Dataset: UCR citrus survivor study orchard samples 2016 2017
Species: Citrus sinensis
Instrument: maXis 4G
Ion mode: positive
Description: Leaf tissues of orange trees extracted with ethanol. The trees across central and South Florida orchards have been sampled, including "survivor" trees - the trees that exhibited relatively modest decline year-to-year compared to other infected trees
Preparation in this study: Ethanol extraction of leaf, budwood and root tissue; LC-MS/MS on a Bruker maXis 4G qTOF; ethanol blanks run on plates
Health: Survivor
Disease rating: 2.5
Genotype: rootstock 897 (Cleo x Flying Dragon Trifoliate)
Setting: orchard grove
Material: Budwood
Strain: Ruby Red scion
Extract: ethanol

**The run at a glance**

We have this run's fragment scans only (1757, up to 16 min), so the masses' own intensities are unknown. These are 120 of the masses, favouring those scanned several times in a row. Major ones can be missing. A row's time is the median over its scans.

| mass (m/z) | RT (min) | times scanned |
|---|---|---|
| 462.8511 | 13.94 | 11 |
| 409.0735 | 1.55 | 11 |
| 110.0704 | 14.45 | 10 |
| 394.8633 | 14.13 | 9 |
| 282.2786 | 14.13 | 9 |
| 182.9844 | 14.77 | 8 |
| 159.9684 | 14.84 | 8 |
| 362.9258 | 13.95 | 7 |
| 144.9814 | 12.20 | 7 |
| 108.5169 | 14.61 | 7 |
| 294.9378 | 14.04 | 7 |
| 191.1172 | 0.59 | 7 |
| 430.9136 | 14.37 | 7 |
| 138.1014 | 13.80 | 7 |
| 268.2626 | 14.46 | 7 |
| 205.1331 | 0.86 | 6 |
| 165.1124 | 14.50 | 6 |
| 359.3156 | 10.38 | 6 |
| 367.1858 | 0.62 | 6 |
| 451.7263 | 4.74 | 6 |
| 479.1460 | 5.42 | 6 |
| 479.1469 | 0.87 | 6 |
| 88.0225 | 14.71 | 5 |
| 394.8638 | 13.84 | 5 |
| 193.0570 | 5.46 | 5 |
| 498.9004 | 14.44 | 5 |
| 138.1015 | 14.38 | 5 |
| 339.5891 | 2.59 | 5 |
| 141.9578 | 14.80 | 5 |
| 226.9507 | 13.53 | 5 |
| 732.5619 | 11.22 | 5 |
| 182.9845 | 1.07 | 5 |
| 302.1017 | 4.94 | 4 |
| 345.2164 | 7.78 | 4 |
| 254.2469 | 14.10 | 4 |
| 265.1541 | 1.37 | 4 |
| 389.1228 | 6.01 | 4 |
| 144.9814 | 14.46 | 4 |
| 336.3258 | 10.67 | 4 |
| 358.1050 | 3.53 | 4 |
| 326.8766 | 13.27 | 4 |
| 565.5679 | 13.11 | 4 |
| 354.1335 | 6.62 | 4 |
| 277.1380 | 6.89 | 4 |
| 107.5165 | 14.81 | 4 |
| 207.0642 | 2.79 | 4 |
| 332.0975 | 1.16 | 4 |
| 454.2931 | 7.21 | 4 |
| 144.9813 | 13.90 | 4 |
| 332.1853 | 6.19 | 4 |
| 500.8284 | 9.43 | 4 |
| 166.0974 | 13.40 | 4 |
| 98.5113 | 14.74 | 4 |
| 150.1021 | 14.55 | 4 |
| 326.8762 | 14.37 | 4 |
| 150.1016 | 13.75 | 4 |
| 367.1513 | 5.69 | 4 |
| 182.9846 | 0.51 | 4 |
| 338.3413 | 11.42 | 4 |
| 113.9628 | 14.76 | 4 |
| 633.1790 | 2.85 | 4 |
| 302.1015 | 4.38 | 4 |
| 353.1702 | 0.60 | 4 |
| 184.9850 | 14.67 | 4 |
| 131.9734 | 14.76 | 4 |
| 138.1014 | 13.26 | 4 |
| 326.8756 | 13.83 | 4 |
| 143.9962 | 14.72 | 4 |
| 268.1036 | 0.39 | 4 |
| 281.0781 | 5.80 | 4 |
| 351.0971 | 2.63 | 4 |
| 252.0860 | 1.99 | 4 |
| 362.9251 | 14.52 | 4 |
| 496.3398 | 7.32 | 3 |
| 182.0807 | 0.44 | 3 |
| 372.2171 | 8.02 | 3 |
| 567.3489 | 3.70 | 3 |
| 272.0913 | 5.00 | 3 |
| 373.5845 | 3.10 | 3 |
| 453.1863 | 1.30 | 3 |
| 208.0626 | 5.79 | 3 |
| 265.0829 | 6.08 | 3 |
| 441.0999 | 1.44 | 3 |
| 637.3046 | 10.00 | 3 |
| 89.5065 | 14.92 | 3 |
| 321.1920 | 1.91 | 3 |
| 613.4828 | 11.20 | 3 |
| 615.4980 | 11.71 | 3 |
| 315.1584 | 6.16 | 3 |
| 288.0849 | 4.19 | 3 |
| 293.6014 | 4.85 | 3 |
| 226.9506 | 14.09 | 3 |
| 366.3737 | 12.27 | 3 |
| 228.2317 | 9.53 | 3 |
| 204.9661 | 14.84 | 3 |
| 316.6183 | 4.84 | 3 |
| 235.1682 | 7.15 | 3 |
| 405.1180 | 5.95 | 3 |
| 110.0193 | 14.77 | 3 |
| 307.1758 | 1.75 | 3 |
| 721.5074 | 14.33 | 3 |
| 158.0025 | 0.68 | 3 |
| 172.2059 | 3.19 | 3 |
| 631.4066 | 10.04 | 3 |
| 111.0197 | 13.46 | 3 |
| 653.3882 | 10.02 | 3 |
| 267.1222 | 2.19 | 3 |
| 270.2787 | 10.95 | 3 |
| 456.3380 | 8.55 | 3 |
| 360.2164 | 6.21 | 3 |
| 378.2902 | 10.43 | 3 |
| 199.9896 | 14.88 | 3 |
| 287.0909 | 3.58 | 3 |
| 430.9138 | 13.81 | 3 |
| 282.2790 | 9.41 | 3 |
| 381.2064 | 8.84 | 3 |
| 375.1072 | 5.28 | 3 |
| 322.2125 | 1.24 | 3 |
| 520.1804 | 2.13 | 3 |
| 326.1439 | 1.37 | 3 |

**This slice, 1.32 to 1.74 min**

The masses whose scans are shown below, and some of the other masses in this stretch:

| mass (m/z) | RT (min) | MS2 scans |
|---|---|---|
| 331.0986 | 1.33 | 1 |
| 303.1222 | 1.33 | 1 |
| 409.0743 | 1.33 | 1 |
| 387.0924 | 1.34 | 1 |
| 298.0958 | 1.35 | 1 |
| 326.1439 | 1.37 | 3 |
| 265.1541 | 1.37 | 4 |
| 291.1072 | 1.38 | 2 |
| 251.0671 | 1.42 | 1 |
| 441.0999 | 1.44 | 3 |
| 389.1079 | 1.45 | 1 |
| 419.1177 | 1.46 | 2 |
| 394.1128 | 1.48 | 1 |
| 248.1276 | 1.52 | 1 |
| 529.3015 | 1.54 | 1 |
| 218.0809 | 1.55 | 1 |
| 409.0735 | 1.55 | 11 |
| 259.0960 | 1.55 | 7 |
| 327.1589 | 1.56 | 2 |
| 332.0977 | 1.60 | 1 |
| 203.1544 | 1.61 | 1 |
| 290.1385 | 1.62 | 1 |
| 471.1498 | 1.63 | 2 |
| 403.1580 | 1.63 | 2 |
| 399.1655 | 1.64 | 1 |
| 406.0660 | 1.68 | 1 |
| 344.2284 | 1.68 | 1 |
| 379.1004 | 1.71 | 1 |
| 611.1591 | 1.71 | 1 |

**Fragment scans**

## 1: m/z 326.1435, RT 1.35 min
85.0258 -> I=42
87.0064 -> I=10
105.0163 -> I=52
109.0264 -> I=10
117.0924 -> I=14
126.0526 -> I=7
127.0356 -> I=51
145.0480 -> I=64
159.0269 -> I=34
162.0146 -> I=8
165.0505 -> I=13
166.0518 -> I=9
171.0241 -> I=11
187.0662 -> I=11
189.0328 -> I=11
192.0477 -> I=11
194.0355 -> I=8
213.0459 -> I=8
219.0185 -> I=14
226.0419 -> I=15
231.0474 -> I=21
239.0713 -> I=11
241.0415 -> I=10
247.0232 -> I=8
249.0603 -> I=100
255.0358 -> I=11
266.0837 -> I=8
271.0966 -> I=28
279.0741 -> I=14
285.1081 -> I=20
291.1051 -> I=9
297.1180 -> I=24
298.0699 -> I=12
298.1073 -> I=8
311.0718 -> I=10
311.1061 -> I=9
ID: Best ion formula, uncertain: C12H24NO9+. This scan alone may not settle the call. Some main peaks are unassigned, so the spectrum may be mixed.

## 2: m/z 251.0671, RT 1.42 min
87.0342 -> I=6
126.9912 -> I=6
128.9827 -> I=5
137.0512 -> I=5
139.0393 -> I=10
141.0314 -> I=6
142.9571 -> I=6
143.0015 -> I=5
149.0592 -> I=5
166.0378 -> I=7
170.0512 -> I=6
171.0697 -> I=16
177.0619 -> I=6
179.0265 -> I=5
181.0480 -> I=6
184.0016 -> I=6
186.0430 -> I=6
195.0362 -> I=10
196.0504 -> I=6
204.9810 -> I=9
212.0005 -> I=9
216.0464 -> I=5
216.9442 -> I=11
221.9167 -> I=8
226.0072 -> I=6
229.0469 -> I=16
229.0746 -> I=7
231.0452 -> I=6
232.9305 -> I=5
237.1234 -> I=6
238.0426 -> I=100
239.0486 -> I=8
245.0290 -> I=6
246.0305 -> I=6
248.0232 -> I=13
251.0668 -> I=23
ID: Best ion formula, uncertain: C14H12NaO3+. Another ion of the same compound would help confirm this. Some main peaks are unassigned, so the spectrum may be mixed.

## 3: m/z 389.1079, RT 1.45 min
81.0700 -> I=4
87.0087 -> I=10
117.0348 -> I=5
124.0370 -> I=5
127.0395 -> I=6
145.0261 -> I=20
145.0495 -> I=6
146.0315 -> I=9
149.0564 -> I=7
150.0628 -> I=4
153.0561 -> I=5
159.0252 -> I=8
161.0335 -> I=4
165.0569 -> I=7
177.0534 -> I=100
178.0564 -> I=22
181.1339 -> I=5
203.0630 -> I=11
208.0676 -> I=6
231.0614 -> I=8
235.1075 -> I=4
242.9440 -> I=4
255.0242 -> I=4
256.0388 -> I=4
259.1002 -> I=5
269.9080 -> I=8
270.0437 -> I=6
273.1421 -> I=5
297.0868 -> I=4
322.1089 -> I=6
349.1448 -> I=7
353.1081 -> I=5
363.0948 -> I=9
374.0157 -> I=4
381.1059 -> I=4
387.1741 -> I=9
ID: Best ion formula, uncertain: C16H21O11+. Another ion of the same compound would help confirm this. Estimated probability 0.61.
Peak assignments: 363.0948 C14H19O11+ (loss of C2H2); 177.0534 C10H9O3+; 145.0495 C6H9O4+; 127.0395 C6H7O3+; 117.0348 C8H5O+; 87.0087 C3H3O3+

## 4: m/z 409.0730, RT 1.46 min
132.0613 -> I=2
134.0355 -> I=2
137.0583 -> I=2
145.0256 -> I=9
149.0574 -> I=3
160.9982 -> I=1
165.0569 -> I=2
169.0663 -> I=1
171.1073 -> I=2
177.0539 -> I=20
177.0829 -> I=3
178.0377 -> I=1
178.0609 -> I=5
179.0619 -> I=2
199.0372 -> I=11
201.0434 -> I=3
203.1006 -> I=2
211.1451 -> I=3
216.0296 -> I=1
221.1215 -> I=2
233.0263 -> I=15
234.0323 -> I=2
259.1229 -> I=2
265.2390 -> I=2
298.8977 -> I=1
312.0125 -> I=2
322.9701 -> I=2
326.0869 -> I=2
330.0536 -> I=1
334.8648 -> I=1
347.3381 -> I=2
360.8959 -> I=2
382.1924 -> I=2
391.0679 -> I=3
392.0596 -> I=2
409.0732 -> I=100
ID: Likely O-Feruloylgalactaric acid, COc1cc(C=CC(=O)OC(C(=O)O)C(O)C(O)C(O)C(=O)O)ccc1O (C16H18O11, [M+Na]+). This scan alone may not settle the call. Estimated probability 0.80.
Structure candidates for C16H18O11 [M+Na]+, most likely first: 0.80 O-Feruloylgalactaric acid, COc1cc(C=CC(=O)OC(C(=O)O)C(O)C(O)C(O)C(=O)O)ccc1O; 0.20 something else
Peak assignments: 409.0732 C16H18NaO11+ (precursor); 233.0263 C6H10NaO8+ (loss of C10H8O3); 177.0539 C10H9O3+ feruloyl acylium; 149.0574 C7H10NaO2+; 145.0256 C7H6NaO2+

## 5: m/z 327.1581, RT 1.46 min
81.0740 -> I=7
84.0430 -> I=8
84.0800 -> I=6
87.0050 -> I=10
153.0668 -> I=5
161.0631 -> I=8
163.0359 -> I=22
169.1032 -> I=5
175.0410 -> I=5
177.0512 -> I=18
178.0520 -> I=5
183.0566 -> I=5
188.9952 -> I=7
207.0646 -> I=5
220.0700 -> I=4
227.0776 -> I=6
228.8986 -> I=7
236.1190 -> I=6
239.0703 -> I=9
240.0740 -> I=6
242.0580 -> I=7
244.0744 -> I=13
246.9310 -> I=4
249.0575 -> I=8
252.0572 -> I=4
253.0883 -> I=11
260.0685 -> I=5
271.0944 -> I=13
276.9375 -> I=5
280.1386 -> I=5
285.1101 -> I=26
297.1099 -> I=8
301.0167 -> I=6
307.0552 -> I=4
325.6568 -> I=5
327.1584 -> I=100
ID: Losses from the precursor: C3H6 to 285.1101, C4H8 to 271.0944. By mass alone: 84.0800 C5H10N+.

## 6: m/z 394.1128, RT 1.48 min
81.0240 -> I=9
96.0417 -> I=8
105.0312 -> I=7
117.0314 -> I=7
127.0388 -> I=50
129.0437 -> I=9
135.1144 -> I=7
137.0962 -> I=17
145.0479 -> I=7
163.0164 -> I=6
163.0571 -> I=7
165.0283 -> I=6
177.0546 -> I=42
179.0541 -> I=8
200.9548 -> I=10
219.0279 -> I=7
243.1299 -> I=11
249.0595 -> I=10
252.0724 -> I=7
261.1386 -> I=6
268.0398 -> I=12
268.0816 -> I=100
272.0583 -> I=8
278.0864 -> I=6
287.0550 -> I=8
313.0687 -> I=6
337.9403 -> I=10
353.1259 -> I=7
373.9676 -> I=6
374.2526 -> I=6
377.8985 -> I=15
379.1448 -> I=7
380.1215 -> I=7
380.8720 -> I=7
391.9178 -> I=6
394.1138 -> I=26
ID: Ion C18H20NO9+, likely [M+H]+ of C18H19NO9; structure open. This scan alone may not settle the call. Estimated probability 0.92.
Structure candidates for C18H19NO9 [M+H]+, most likely first: 0.20 Cc1occc(=O)c1OC1OC(COC(=O)c2cccnc2)C(O)C(O)C1O (in silico); 0.80 something else
Peak assignments: 394.1138 C18H20NO9+ (precursor); 313.0687 C17H13O6+; 287.0550 C15H11O6+ (loss of C3H9NO3); 278.0864 C10H16NO8+ (loss of C8H4O); 268.0816 C12H14NO6+ (loss of C6H6O3); 252.0724 C8H14NO8+ (loss of C10H6O); 249.0595 C9H13O8+ (loss of C9H7NO); 219.0279 C11H7O5+ (loss of C7H13NO4); 179.0541 C6H11O6+; 177.0546 C10H9O3+; 145.0479 C6H9O4+; 137.0962 C9H13O+; 127.0388 C6H7O3+

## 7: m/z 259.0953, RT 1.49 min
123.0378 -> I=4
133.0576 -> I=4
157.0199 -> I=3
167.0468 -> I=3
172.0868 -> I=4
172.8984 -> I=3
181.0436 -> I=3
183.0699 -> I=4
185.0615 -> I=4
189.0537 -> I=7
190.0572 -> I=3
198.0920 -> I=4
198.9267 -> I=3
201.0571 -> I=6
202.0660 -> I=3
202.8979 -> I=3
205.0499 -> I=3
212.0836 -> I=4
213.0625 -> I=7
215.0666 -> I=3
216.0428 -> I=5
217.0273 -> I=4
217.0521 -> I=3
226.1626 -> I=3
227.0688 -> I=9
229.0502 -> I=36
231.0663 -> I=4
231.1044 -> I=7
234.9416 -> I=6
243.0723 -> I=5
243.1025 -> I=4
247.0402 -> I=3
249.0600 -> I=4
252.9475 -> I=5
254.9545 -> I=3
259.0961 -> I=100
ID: Best ion formula, uncertain: C15H15O4+.

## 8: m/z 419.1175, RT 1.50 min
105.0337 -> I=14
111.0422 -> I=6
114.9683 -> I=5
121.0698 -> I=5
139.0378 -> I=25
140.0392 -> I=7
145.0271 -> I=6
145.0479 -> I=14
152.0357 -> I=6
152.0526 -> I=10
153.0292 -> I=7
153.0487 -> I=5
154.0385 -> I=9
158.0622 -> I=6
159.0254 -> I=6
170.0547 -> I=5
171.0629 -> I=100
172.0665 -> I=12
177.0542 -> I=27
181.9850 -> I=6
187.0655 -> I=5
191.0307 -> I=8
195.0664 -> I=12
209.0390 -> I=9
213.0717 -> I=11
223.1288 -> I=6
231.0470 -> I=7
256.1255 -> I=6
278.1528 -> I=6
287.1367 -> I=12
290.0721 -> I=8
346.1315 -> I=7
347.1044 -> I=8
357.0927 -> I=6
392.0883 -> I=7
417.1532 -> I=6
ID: Best ion formula, uncertain: C17H23O12+. This scan alone may not settle the call. Some main peaks are unassigned, so the spectrum may be mixed.

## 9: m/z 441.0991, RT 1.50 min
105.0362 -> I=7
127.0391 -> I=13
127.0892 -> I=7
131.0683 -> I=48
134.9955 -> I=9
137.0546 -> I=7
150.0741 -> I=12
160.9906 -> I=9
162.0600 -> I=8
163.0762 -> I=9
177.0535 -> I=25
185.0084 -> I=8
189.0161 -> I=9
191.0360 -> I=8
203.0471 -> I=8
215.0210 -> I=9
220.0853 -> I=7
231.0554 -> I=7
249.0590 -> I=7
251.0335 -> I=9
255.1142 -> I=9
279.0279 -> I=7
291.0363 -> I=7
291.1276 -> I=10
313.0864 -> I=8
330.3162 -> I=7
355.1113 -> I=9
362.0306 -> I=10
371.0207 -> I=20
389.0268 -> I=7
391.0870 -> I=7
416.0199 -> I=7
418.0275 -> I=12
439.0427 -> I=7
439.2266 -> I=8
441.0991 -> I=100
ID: Best ion formula, uncertain: C17H22NaO12+. This scan alone may not settle the call.

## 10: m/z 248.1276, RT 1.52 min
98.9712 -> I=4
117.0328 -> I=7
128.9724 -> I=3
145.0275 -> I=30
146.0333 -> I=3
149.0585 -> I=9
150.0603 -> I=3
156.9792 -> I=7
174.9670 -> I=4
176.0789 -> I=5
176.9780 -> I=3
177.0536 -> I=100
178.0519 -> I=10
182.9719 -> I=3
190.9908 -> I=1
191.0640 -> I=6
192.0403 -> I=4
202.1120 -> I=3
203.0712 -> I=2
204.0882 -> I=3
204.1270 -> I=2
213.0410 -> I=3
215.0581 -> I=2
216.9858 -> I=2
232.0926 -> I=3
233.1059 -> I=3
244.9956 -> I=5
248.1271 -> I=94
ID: Best ion formula, uncertain: C14H18NO3+. Another ion of the same compound would help confirm this. Estimated probability 0.83.
Peak assignments: 248.1271 C14H18NO3+ (precursor); 177.0536 C10H9O3+ (loss of C4H9N); 149.0585 C9H9O2+ (loss of C5H9NO); 145.0275 C9H5O2+ (loss of C5H13NO); 117.0328 C8H5O+ (loss of C6H13NO2)

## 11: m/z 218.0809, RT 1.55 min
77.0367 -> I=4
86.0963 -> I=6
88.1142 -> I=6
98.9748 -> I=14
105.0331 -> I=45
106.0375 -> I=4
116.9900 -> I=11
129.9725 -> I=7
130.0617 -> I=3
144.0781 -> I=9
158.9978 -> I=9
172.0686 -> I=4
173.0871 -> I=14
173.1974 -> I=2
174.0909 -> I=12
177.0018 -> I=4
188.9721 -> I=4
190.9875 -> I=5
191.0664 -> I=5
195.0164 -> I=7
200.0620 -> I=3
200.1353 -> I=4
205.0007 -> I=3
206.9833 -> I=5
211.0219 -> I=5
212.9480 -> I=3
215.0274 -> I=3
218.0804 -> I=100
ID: Best ion formula, uncertain: C12H12NO3+.

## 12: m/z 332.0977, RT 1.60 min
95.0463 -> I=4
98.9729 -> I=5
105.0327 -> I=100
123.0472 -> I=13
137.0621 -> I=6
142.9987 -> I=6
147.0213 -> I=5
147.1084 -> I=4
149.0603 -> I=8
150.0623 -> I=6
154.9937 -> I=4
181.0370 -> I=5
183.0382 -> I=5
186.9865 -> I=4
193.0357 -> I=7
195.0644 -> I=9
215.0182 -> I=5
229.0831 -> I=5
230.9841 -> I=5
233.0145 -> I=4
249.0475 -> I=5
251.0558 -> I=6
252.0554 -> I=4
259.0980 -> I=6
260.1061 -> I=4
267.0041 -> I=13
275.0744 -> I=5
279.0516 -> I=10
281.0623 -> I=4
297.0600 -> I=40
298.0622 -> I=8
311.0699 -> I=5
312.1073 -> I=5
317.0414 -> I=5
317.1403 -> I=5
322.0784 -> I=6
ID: Ion C13H18NO9+, likely [M+NH4]+ of C13H14O9; structure open. This scan alone may not settle the call. Estimated probability 0.92.
Structure candidates for C13H14O9 [M+NH4]+, most likely first: 0.45 2-benzoyloxy-3,4,5-trihydroxyhexanedioic acid, O=C(OC(C(=O)O)C(O)C(O)C(O)C(=O)O)c1ccccc1; 0.04 O=C(OC(C(O)C(=O)O)C(O)C(O)C(=O)O)c1ccccc1 (in silico); 0.51 something else
Peak assignments: 297.0600 C13H13O8+ (loss of H2O + NH3); 279.0516 C13H11O7+ (loss of 2 H2O + NH3); 275.0744 C11H15O8+ (loss of C2H3NO); 251.0558 C12H11O6+; 215.0182 C8H7O7+ (loss of C5H11NO2); 195.0644 C10H11O4+ (loss of C3H7NO5); 193.0357 C6H9O7+ (loss of C7H9NO2); 149.0603 C9H9O2+ (loss of C4H9NO7); 142.9987 C5H3O5+ (loss of C8H15NO4); 105.0327 C7H5O+

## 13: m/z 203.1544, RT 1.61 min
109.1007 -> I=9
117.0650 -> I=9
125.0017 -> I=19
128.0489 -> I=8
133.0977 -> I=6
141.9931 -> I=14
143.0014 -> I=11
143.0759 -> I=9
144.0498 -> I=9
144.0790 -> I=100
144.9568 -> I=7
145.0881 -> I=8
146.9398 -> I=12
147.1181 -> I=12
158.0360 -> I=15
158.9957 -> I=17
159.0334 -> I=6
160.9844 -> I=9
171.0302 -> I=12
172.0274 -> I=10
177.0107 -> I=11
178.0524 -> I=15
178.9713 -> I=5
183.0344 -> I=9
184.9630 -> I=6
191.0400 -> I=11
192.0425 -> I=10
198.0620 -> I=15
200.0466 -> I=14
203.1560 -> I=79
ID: Ion C13H19N2+, likely [M+H]+ of C13H18N2; structure open. Some main peaks are unassigned, so the spectrum may be mixed.

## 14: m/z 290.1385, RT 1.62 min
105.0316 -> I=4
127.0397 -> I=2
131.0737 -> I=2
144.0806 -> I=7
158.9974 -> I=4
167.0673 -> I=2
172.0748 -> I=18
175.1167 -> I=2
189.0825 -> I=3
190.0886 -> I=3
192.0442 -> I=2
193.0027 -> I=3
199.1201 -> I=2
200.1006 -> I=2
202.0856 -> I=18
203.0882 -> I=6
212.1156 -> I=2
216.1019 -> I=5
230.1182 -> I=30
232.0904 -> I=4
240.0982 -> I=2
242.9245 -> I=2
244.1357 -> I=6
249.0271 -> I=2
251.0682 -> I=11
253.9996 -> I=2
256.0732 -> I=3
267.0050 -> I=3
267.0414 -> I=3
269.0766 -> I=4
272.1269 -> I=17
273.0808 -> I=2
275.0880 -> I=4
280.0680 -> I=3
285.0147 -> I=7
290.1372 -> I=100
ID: Ion C16H20NO4+, likely [M+H]+ of C16H19NO4; structure open. Estimated probability 0.80.
Peak assignments: 290.1372 C16H20NO4+ (precursor); 272.1269 C16H18NO3+ (loss of H2O); 230.1182 C14H16NO2+ (loss of C2H4O2); 216.1019 C13H14NO2+ (loss of C3H6O2); 202.0856 C12H12NO2+ (loss of C4H8O2); 172.0748 C11H10NO+ (loss of C5H10O3); 144.0806 C10H10N+ (loss of C6H10O4); 127.0397 C6H7O3+ (loss of C10H13NO)

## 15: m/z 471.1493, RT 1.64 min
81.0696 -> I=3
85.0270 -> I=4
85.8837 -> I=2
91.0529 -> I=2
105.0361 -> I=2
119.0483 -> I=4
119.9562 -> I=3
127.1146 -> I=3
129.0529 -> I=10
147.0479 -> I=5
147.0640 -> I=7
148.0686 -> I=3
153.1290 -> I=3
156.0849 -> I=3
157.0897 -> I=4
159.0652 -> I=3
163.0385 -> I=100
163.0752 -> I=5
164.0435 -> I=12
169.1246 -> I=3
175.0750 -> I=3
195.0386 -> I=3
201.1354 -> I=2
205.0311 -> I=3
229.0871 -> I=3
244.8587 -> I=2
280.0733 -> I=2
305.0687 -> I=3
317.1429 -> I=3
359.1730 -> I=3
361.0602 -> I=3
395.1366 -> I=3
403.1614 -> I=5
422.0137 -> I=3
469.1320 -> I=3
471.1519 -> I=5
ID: Ion C21H27O12+, likely [M+H]+ of C21H26O12; structure open. Estimated probability 0.81.
Peak assignments: 471.1519 C21H27O12+ (precursor); 163.0752 C10H11O2+; 163.0385 C9H7O3+; 147.0640 C6H11O4+; 119.0483 C8H7O+

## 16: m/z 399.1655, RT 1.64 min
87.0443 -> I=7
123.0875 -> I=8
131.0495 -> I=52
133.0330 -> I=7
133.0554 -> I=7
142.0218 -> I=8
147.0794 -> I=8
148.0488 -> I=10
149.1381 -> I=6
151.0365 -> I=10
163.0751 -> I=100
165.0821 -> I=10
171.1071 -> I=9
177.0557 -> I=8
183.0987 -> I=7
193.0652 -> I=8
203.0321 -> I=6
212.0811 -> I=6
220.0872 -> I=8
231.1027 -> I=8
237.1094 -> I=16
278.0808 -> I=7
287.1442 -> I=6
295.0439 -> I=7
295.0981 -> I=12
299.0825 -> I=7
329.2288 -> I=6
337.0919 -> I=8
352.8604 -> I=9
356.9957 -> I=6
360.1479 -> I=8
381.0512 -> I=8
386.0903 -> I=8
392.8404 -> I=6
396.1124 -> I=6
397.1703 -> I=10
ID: By mass alone: 149.1381 C5H17N4O+, 87.0443 C4H7O2+.

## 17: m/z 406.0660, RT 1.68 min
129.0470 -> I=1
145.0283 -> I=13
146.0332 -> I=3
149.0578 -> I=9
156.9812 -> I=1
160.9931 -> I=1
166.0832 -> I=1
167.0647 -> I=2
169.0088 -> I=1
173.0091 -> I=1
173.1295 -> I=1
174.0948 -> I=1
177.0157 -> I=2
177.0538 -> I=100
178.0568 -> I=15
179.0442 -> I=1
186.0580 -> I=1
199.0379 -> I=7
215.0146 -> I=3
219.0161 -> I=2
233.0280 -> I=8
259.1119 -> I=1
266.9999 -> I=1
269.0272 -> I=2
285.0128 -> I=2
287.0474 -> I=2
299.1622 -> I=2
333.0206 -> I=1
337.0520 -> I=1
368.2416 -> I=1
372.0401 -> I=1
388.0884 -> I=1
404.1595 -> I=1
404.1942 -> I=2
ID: No confident match or formula.

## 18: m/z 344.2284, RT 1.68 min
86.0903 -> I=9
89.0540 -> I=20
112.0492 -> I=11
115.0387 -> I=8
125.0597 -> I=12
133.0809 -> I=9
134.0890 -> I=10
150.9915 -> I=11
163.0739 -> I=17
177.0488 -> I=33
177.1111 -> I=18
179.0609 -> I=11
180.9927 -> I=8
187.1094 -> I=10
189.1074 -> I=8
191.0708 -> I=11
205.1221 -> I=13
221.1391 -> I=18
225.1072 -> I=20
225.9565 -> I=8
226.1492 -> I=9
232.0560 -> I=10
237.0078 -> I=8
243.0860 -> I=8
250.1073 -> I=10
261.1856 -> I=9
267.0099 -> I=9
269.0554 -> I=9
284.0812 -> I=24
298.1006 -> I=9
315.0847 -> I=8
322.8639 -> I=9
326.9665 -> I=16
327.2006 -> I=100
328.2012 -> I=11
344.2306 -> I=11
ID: Losses from the precursor: NH3 to 327.2006. By mass alone: 115.0387 C5H7O3+, 112.0492 C4H6N3O+.

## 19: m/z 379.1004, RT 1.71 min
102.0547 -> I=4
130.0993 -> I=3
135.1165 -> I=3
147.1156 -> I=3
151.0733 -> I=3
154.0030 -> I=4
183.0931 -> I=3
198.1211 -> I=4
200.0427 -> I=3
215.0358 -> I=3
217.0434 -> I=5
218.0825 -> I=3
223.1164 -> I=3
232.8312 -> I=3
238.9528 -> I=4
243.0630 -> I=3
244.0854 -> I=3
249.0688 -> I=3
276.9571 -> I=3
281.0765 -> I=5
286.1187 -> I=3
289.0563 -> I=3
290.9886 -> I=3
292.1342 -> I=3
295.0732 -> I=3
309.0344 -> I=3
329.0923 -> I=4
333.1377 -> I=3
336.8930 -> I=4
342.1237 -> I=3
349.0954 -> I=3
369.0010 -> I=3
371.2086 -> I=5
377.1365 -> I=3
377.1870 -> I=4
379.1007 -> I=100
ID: The ion is C16H20NaO9+. Another ion of the same compound would help confirm this.

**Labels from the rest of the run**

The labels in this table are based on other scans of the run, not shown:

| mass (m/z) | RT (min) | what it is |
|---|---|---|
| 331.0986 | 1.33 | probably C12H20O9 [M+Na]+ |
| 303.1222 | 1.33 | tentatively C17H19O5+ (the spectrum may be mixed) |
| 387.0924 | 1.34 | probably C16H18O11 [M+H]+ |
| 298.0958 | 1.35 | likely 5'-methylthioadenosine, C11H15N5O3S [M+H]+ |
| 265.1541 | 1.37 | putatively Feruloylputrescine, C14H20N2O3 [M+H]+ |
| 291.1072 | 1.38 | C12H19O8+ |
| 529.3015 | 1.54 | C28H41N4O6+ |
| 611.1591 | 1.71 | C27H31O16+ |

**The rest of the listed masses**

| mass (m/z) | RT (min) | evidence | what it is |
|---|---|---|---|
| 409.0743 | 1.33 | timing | probably [M+Na]+ of the molecule that gives 387.0924 (C16H18O11) |
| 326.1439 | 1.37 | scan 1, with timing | probably [M+NH4]+ of the molecule that gives 331.0986 (C12H20O9) |
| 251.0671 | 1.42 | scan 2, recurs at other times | tentatively C14H12NaO3+ (the spectrum may be mixed) (perhaps background, or a peak's tail) |
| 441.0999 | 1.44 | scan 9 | tentatively C17H22NaO12+ |
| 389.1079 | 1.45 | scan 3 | tentatively C16H21O11+ |
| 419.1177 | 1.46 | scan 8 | tentatively C17H23O12+ (the spectrum may be mixed) |
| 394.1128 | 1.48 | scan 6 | probably C18H19NO9 [M+H]+ |
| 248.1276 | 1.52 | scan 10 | tentatively C14H18NO3+ |
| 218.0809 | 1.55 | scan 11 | tentatively C12H12NO3+ |
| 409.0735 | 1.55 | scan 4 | likely O-Feruloylgalactaric acid, C16H18O11 [M+Na]+ |
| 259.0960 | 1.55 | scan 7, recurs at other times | tentatively C15H15O4+ (perhaps background, or a peak's tail) |
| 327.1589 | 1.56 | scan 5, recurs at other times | unknown (perhaps background, or a peak's tail) |
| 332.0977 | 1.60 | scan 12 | probably C13H14O9 [M+NH4]+ |
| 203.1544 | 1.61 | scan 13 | probably C13H18N2 [M+H]+ (the spectrum may be mixed) |
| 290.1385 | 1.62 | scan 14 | probably C16H19NO4 [M+H]+ |
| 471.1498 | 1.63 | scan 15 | probably C21H26O12 [M+H]+ |
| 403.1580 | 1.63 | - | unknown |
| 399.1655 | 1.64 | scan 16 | unknown |
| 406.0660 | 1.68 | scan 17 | unknown |
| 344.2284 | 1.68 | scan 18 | unknown |
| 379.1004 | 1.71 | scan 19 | probably C16H20NaO9+ |

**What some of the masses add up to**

- At 1.33 min, 2 masses probably come from one molecule, C12H20O9: 331.0986 [M+Na]+ and 326.1439 [M+NH4]+.
- At 1.34 min, 2 masses probably come from one molecule, C16H18O11: 387.0924 [M+H]+ and 409.0743 [M+Na]+.